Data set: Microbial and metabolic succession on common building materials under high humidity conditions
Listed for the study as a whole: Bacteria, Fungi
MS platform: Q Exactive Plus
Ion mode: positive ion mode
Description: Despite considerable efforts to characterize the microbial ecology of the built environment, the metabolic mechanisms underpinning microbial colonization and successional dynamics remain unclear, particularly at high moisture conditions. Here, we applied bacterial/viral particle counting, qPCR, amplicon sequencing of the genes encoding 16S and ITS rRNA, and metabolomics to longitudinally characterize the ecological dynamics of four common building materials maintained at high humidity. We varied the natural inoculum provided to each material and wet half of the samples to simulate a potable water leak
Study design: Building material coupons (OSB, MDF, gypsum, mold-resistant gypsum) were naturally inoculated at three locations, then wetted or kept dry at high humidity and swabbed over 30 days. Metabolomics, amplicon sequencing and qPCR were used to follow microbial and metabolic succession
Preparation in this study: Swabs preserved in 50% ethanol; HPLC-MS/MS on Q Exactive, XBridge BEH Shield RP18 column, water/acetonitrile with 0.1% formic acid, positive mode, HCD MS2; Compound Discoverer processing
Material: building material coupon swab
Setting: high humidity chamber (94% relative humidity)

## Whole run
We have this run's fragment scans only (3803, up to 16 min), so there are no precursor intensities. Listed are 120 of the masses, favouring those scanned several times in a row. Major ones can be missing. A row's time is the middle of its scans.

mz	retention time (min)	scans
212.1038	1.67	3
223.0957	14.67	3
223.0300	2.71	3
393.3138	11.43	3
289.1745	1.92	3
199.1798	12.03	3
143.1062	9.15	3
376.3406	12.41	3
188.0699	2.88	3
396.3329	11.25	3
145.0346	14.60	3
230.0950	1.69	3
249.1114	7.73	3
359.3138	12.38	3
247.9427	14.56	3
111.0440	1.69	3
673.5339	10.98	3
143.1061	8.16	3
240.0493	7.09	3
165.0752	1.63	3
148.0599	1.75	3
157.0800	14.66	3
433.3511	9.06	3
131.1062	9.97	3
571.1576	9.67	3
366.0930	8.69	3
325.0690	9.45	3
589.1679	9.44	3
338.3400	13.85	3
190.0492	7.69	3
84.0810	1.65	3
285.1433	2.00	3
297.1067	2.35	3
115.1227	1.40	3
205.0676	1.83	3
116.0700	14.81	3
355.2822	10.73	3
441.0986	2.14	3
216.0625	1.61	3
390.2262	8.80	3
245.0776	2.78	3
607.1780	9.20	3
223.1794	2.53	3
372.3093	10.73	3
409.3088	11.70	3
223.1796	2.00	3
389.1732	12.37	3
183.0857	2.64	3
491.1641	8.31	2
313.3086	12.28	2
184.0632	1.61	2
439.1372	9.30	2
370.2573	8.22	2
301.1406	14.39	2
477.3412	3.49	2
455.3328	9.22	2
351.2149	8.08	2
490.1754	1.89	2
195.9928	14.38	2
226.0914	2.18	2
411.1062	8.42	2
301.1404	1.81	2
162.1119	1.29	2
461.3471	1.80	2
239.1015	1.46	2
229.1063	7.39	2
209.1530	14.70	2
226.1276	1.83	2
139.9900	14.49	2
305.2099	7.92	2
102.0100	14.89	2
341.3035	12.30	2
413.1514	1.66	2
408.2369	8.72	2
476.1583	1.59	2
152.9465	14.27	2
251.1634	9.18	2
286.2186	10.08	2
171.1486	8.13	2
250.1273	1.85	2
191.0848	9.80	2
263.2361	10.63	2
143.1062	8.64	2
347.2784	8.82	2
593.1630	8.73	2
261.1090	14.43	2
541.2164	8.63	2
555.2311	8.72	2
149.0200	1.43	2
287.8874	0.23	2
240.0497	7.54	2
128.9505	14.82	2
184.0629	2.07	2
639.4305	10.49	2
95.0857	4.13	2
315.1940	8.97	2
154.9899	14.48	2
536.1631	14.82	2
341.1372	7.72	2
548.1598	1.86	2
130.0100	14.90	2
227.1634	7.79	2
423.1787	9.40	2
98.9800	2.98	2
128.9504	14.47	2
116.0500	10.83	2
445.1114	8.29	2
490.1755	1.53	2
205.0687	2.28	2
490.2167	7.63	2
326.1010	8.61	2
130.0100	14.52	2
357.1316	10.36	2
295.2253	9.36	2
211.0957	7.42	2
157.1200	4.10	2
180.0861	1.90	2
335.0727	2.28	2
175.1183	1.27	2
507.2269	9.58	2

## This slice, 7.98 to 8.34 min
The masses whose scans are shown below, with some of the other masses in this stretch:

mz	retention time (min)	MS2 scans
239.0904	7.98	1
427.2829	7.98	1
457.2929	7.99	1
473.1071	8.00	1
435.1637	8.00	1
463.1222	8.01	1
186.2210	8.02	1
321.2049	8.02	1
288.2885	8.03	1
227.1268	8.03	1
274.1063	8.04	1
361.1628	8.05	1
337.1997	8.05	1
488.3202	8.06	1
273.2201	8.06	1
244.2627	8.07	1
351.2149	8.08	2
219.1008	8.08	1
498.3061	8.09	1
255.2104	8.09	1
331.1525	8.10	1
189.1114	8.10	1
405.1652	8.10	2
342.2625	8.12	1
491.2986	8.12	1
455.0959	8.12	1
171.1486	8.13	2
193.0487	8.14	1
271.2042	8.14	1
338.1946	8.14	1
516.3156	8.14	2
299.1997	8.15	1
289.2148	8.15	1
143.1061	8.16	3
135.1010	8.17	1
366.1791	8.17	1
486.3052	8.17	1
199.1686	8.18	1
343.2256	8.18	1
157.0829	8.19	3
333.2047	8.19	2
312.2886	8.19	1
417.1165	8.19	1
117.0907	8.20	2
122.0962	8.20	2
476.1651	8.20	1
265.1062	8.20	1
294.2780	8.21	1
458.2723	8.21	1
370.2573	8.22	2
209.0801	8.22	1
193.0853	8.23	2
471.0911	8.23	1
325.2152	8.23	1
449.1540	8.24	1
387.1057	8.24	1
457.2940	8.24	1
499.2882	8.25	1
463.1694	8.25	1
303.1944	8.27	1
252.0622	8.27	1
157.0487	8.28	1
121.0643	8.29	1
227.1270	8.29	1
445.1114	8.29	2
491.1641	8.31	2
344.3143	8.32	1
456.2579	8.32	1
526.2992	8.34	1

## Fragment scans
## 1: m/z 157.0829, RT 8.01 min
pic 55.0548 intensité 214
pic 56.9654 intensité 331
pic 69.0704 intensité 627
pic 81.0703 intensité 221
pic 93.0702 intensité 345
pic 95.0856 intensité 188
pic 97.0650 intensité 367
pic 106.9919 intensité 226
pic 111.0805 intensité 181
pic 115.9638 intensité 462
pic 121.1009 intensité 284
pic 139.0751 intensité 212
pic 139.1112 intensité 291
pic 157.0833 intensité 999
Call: Tentative composition C6H14NaO3+. A better scan would help confirm this.

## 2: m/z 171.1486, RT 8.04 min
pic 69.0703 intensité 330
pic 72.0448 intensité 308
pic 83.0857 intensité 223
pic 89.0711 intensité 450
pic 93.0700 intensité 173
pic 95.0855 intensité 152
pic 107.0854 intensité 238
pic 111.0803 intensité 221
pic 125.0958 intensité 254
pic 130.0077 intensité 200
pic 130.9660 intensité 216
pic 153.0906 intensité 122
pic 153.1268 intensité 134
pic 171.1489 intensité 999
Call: Likely formula C9H18N2O ([M+H]+, ion C9H19N2O+). (p = 0.95)

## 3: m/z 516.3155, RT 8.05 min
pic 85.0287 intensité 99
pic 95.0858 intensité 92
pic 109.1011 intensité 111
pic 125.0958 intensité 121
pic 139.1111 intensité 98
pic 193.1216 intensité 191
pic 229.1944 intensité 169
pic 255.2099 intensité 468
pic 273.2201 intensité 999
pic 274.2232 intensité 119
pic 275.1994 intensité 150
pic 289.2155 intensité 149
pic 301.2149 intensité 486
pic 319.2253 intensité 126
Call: Likely formula C26H42O9 ([M+NH4]+, ion C26H46NO9+). (p = 0.98)

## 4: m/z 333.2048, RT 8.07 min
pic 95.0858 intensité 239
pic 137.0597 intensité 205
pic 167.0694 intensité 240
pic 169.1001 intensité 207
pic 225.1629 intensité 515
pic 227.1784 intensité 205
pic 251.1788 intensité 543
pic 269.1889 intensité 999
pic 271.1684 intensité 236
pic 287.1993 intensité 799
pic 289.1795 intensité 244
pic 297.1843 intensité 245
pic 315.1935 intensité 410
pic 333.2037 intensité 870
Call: The ion is C20H29O4+. (p = 1.00)

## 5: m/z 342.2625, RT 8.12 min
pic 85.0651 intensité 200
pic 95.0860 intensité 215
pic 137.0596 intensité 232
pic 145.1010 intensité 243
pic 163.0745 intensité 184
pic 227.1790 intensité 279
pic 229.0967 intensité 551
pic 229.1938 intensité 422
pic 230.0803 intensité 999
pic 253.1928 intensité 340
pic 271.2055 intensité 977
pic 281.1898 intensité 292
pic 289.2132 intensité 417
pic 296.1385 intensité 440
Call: Tentative composition C19H36NO4+.

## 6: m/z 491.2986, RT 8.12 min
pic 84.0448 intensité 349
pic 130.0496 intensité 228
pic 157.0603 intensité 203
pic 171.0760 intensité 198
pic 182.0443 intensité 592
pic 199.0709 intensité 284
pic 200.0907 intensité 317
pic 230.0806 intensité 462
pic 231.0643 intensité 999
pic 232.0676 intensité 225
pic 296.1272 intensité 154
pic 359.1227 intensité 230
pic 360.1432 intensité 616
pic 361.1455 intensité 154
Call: Low-mass fragments fit 171.0760 C7H11N2O3+, 157.0603 C6H9N2O3+, 130.0496 C5H8NO3+, 84.0448 C4H6NO+.

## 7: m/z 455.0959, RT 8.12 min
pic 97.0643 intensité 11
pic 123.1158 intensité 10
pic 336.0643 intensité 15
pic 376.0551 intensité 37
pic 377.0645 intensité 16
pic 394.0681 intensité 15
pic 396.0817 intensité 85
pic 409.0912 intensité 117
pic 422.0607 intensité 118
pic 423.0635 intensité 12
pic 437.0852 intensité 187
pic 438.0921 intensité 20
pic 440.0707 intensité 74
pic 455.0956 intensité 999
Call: Likely formula C23H18O10 ([M+H]+, ion C23H19O10+). (p = 0.86)

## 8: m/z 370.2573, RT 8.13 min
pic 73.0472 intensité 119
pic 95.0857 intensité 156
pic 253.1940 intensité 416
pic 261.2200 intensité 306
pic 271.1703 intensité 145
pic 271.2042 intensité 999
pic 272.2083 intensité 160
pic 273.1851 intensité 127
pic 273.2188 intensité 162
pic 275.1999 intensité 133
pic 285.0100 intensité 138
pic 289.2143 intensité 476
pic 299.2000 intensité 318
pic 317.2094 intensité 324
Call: Likely formula C20H32O5 ([M+NH4]+, ion C20H36NO5+). (p = 1.00)

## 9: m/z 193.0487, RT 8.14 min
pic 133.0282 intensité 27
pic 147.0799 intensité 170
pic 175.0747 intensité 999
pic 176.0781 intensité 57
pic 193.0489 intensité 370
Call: The ion is C10H9O4+. A better scan would help confirm this. Much of the strong signal is not assigned to this ion.

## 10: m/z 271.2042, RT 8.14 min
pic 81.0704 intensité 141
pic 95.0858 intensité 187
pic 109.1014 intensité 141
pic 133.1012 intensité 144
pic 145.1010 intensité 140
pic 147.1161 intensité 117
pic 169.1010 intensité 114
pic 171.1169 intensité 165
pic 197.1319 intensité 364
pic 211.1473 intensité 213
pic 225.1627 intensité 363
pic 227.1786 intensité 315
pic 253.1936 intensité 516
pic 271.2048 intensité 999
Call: The ion is C19H27O+. (p = 1.00)

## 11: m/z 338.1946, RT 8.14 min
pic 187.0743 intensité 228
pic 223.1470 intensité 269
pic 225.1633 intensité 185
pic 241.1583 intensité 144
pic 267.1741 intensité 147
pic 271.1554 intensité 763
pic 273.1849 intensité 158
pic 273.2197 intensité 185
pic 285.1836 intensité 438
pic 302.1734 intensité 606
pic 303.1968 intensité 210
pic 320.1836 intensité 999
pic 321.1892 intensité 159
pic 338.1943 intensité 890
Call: Likely formula C18H27NO5 ([M+H]+, ion C18H28NO5+). (p = 0.80)

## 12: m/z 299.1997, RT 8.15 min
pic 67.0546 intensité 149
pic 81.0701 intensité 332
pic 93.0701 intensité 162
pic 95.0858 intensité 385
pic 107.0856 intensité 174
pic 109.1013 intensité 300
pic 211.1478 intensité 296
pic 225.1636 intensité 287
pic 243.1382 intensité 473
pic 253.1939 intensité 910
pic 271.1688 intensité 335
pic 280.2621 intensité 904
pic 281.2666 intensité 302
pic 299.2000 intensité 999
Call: The ion is C20H27O2+. (p = 1.00).
Possible structures for C20H28O3 [M+H-H2O]+ (probability): 17% CC(C)(O)c1ccc2c(c1)CCC1C(C)(C(=O)O)CCCC21C | 6% CC(C)c1ccc2c(c1)C(O)CC1C(C)(C(=O)O)CCCC21C | 77% something else

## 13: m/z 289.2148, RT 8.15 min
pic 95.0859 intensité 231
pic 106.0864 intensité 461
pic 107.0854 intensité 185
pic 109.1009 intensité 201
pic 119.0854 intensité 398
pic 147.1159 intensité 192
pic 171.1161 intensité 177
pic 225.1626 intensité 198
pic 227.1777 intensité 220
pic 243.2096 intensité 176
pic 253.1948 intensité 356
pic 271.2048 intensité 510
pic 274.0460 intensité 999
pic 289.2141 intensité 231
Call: The ion is C19H29O2+. (p = 1.00)

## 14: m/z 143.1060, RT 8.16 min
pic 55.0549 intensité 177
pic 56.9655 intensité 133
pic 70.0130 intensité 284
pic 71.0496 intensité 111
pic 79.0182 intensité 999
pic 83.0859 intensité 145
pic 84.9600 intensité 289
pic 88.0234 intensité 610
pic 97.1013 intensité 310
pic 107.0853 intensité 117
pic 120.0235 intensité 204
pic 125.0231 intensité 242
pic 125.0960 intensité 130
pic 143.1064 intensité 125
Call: Likely formula C8H14O2 ([M+H]+, ion C8H15O2+). Much of the strong signal is not assigned to this ion.

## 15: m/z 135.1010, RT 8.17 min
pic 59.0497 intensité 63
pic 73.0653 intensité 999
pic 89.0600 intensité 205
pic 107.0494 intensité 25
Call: Likely 2-(2-Ethoxyethoxy)ethanol, CCOCCOCCO (C6H14O3, [M+H]+). (p = 0.80).
Possible structures for C6H14O3 [M+H]+ (probability): 80% 2-(2-Ethoxyethoxy)ethanol, CCOCCOCCO | 20% something else

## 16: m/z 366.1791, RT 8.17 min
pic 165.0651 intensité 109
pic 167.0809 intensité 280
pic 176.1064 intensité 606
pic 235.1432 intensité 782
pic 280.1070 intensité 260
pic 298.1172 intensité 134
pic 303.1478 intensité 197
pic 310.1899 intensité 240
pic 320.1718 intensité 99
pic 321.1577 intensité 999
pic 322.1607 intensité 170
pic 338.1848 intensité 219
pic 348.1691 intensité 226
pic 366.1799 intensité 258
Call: Level 2: Brevianamide A | C21H23N3O3 | [M+H]+ | CC1(C)C2CC34CCCN3C(=O)C2(CC12Nc1ccccc1C2=O)NC4=O Isomers are not excluded.

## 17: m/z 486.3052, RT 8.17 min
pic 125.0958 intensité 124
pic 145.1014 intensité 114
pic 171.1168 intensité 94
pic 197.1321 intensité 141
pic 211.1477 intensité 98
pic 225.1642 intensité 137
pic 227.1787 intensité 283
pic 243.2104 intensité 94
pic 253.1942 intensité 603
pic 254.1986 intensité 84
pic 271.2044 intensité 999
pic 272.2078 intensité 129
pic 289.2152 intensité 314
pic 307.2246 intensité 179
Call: Likely formula C25H40O8 ([M+NH4]+, ion C25H44NO8+). (p = 0.99).
Possible structures for C25H40O8 [M+NH4]+ (probability): 15% CC1(CCOC2OC(CO)C(O)C(O)C2O)C=C2C(=O)CC3C(C)(O)CCCC3(C)C2CC1 | 85% something else

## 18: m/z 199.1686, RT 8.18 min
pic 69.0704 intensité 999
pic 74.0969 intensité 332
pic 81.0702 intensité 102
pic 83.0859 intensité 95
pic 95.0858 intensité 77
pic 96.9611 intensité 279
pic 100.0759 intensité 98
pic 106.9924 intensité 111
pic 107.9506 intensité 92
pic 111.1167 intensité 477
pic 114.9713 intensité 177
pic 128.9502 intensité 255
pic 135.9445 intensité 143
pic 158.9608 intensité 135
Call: Likely formula C12H22O2 ([M+H]+, ion C12H23O2+). (p = 0.87)

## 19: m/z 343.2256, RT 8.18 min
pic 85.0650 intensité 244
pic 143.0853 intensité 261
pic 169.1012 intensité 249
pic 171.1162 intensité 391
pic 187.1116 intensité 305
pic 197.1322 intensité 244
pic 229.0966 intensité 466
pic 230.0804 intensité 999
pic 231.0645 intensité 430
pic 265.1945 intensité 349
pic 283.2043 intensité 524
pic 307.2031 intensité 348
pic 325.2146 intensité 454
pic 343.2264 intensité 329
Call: The ion is C22H31O3+. (p = 0.99).
Possible structures for C22H30O3 [M+H]+ (probability): 26% megestrol, CC(=O)C1(O)CCC2C3C=C(C)C4=CC(=O)CCC4(C)C3CCC21C | 5% C=C1CC2(CC)C(=O)CCC2C2CC=C3CC4(CCC3C12)OCCO4 | 69% something else

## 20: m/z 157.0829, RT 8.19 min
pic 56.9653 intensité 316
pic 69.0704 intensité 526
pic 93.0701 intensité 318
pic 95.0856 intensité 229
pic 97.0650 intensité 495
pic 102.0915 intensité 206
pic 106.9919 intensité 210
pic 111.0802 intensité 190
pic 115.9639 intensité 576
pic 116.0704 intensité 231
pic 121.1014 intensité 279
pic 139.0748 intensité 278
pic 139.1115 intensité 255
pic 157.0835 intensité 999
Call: Tentative composition C6H14NaO3+. A better scan would help confirm this. Much of the strong signal is not assigned to this ion.

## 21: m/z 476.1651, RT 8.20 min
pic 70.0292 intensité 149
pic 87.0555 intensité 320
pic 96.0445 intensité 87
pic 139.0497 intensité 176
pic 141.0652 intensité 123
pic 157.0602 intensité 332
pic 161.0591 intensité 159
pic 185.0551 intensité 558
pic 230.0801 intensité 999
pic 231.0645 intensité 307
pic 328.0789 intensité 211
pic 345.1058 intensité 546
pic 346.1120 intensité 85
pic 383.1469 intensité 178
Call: Formula candidates: C22H26N3O9+, score 0.12. Low-mass fragments fit 157.0602 C6H9N2O3+, 141.0652 C6H9N2O2+, 139.0497 C6H7N2O2+, 87.0555 C3H7N2O+, 70.0292 C3H4NO+.

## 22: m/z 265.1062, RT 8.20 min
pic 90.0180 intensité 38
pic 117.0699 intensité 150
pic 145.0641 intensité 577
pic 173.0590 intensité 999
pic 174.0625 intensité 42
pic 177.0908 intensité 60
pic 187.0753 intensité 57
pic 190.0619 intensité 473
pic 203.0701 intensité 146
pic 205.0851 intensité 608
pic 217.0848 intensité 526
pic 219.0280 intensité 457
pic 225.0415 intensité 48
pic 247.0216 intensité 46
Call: The ion is C14H17O5+. (p = 1.00)

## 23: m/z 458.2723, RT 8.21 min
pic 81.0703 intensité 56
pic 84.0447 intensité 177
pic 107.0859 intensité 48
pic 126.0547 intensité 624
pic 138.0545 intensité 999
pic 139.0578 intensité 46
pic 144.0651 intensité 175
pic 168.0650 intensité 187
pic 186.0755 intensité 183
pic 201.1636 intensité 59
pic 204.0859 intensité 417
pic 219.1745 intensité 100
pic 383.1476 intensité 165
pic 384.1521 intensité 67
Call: Tentative composition C23H40NO8+. The call may need more than this one scan. (p = 0.66)

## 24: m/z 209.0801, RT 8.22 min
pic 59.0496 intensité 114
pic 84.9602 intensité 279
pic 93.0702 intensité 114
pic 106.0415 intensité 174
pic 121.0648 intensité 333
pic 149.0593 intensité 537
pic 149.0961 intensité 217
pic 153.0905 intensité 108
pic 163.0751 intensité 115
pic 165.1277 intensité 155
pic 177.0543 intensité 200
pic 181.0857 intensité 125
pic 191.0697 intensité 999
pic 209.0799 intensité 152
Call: The ion is C11H13O4+. (p = 1.00)

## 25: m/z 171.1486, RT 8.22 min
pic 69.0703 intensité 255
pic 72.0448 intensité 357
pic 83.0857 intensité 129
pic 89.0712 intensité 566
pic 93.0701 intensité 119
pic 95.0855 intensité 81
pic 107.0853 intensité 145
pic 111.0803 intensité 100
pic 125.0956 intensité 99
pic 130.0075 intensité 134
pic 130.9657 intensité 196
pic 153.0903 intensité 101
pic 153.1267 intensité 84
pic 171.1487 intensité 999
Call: Tentatively 3-Cyclohexyl-1,1-dimethylurea, CN(C)C(=O)NC1CCCCC1 or a related isomer (C9H18N2O, [M+H]+). (p = 0.53).
Possible structures for C9H18N2O [M+H]+ (probability): 40% 3-Cyclohexyl-1,1-dimethylurea, CN(C)C(=O)NC1CCCCC1 | 60% something else

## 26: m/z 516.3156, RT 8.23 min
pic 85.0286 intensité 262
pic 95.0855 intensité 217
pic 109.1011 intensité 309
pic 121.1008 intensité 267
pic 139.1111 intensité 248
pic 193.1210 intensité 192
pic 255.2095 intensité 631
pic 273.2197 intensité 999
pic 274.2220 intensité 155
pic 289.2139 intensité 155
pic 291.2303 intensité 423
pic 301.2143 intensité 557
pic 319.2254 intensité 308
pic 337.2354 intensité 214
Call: Likely formula C26H42O9 ([M+NH4]+, ion C26H46NO9+). (p = 0.83).
Possible structures for C26H42O9 [M+NH4]+ (probability): 31% andrographatoside, C=C1CCC2C(C)(C(=O)OC3OC(CO)C(O)C(O)C3O)CCCC2(C)C1CCC(=CCO)CO | 10% CC1(CCOC2OC(CO)C(O)C(O)C2O)CCC2C(C=O)(CC3C(C)(C(=O)O)CCCC23C)C1 | 5% CC1CCC2(C)C(C(=O)OC3OC(CO)C(O)C(O)C3O)=CCCC2C1(C)CCC(=CCO)CO | 54% something else

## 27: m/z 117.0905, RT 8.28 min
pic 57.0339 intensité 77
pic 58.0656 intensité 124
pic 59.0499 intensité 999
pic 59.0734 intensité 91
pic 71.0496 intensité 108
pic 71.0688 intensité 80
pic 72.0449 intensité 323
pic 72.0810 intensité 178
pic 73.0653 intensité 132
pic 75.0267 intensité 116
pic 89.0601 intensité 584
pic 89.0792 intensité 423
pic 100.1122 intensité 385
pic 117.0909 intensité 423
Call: Tentative composition C6H13O2+. (p = 0.76)

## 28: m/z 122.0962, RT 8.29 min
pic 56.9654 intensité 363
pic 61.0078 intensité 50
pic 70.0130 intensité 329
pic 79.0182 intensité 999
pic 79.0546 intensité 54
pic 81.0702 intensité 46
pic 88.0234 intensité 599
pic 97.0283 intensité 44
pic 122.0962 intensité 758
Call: The ion is C8H12N+. A better scan would help confirm this. Much of the strong signal is not assigned to this ion.

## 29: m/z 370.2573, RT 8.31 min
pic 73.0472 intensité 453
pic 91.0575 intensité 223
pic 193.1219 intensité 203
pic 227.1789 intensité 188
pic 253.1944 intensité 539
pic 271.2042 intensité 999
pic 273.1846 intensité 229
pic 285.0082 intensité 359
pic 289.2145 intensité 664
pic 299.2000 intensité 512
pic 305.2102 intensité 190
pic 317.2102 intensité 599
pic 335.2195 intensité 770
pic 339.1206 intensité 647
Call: Likely formula C20H32O5 ([M+NH4]+, ion C20H36NO5+). (p = 0.97)

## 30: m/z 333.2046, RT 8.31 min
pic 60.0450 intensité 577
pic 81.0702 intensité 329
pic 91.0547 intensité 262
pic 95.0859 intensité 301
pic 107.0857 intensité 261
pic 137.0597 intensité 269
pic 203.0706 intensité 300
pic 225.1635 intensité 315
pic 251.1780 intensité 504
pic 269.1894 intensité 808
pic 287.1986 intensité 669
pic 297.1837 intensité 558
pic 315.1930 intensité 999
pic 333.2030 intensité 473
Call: The ion is C20H29O4+. (p = 0.99).
Possible structures for C20H28O4 [M+H]+ (probability): 5% CC(C)(O)c1ccc2c(c1)C(O)CC1C(C)(C(=O)O)CCCC21C | 5% 7beta,18-Dihydroxykaurenolide, C=C1CC23CC1CCC2C1(C)CCCC2(CO)C(=O)OC(C21)C3O | 4% C=C1C(=O)OC2C=C(C)CC(O)C=C(C)CCC=C(C)CC(O)C12 | 86% something else

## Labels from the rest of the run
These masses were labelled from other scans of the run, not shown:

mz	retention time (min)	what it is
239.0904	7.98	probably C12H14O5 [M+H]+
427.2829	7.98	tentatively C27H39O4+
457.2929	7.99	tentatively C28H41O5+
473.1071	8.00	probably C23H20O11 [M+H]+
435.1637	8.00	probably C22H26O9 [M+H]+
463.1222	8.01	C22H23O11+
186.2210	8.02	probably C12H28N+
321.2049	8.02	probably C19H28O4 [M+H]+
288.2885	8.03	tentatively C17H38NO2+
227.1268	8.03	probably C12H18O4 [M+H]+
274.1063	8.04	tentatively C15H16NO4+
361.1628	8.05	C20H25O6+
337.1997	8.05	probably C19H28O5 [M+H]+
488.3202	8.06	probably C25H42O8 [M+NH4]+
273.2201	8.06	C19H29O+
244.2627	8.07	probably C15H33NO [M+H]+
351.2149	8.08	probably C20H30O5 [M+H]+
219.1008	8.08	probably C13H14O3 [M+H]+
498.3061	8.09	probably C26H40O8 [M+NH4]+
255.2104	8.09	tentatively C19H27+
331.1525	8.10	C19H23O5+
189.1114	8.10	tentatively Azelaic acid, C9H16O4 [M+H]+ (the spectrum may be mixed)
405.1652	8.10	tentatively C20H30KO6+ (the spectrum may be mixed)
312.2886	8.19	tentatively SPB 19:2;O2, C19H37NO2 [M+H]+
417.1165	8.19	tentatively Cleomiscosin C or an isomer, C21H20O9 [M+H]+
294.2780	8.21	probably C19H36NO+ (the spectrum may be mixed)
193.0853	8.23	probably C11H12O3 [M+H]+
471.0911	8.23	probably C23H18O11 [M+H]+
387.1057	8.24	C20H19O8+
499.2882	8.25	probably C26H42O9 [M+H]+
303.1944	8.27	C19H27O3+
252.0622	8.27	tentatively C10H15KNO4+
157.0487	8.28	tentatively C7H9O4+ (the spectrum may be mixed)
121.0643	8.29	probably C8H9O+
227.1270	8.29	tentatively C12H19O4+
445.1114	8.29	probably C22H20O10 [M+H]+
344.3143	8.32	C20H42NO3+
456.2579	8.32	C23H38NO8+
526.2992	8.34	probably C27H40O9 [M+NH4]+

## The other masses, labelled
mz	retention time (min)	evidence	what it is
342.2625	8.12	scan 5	tentatively C19H36NO4+
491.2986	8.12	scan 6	unlabelled
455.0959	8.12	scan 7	probably C23H18O10 [M+H]+
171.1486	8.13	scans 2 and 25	tentatively 3-Cyclohexyl-1,1-dimethylurea or an isomer, C9H18N2O [M+H]+
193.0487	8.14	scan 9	probably C10H9O4+ (the spectrum may be mixed)
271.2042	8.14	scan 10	C19H27O+
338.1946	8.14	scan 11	probably C18H27NO5 [M+H]+
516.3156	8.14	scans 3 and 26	probably C26H42O9 [M+NH4]+
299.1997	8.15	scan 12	C20H27O2+
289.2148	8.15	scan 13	C19H29O2+
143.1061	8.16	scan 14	probably C8H14O2 [M+H]+ (the spectrum may be mixed)
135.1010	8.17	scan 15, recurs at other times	likely 2-(2-Ethoxyethoxy)ethanol, C6H14O3 [M+H]+, usually a lab contaminant (perhaps background, or a peak's tail)
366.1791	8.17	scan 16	putatively Brevianamide A, C21H23N3O3 [M+H]+
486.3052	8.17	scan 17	probably C25H40O8 [M+NH4]+
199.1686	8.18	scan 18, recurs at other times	probably C12H22O2 [M+H]+ (perhaps background, or a peak's tail)
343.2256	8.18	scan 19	C22H31O3+
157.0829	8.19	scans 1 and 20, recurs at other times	tentatively C6H14NaO3+ (perhaps background, or a peak's tail)
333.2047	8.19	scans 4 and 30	C20H29O4+
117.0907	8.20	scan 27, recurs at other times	tentatively C6H13O2+ (perhaps background, or a peak's tail)
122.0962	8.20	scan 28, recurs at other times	probably C8H12N+ (the spectrum may be mixed) (perhaps background, or a peak's tail)
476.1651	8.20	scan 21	unlabelled
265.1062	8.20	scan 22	C14H17O5+
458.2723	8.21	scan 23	tentatively C23H40NO8+
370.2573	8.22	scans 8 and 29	probably C20H32O5 [M+NH4]+
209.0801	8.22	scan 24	C11H13O4+
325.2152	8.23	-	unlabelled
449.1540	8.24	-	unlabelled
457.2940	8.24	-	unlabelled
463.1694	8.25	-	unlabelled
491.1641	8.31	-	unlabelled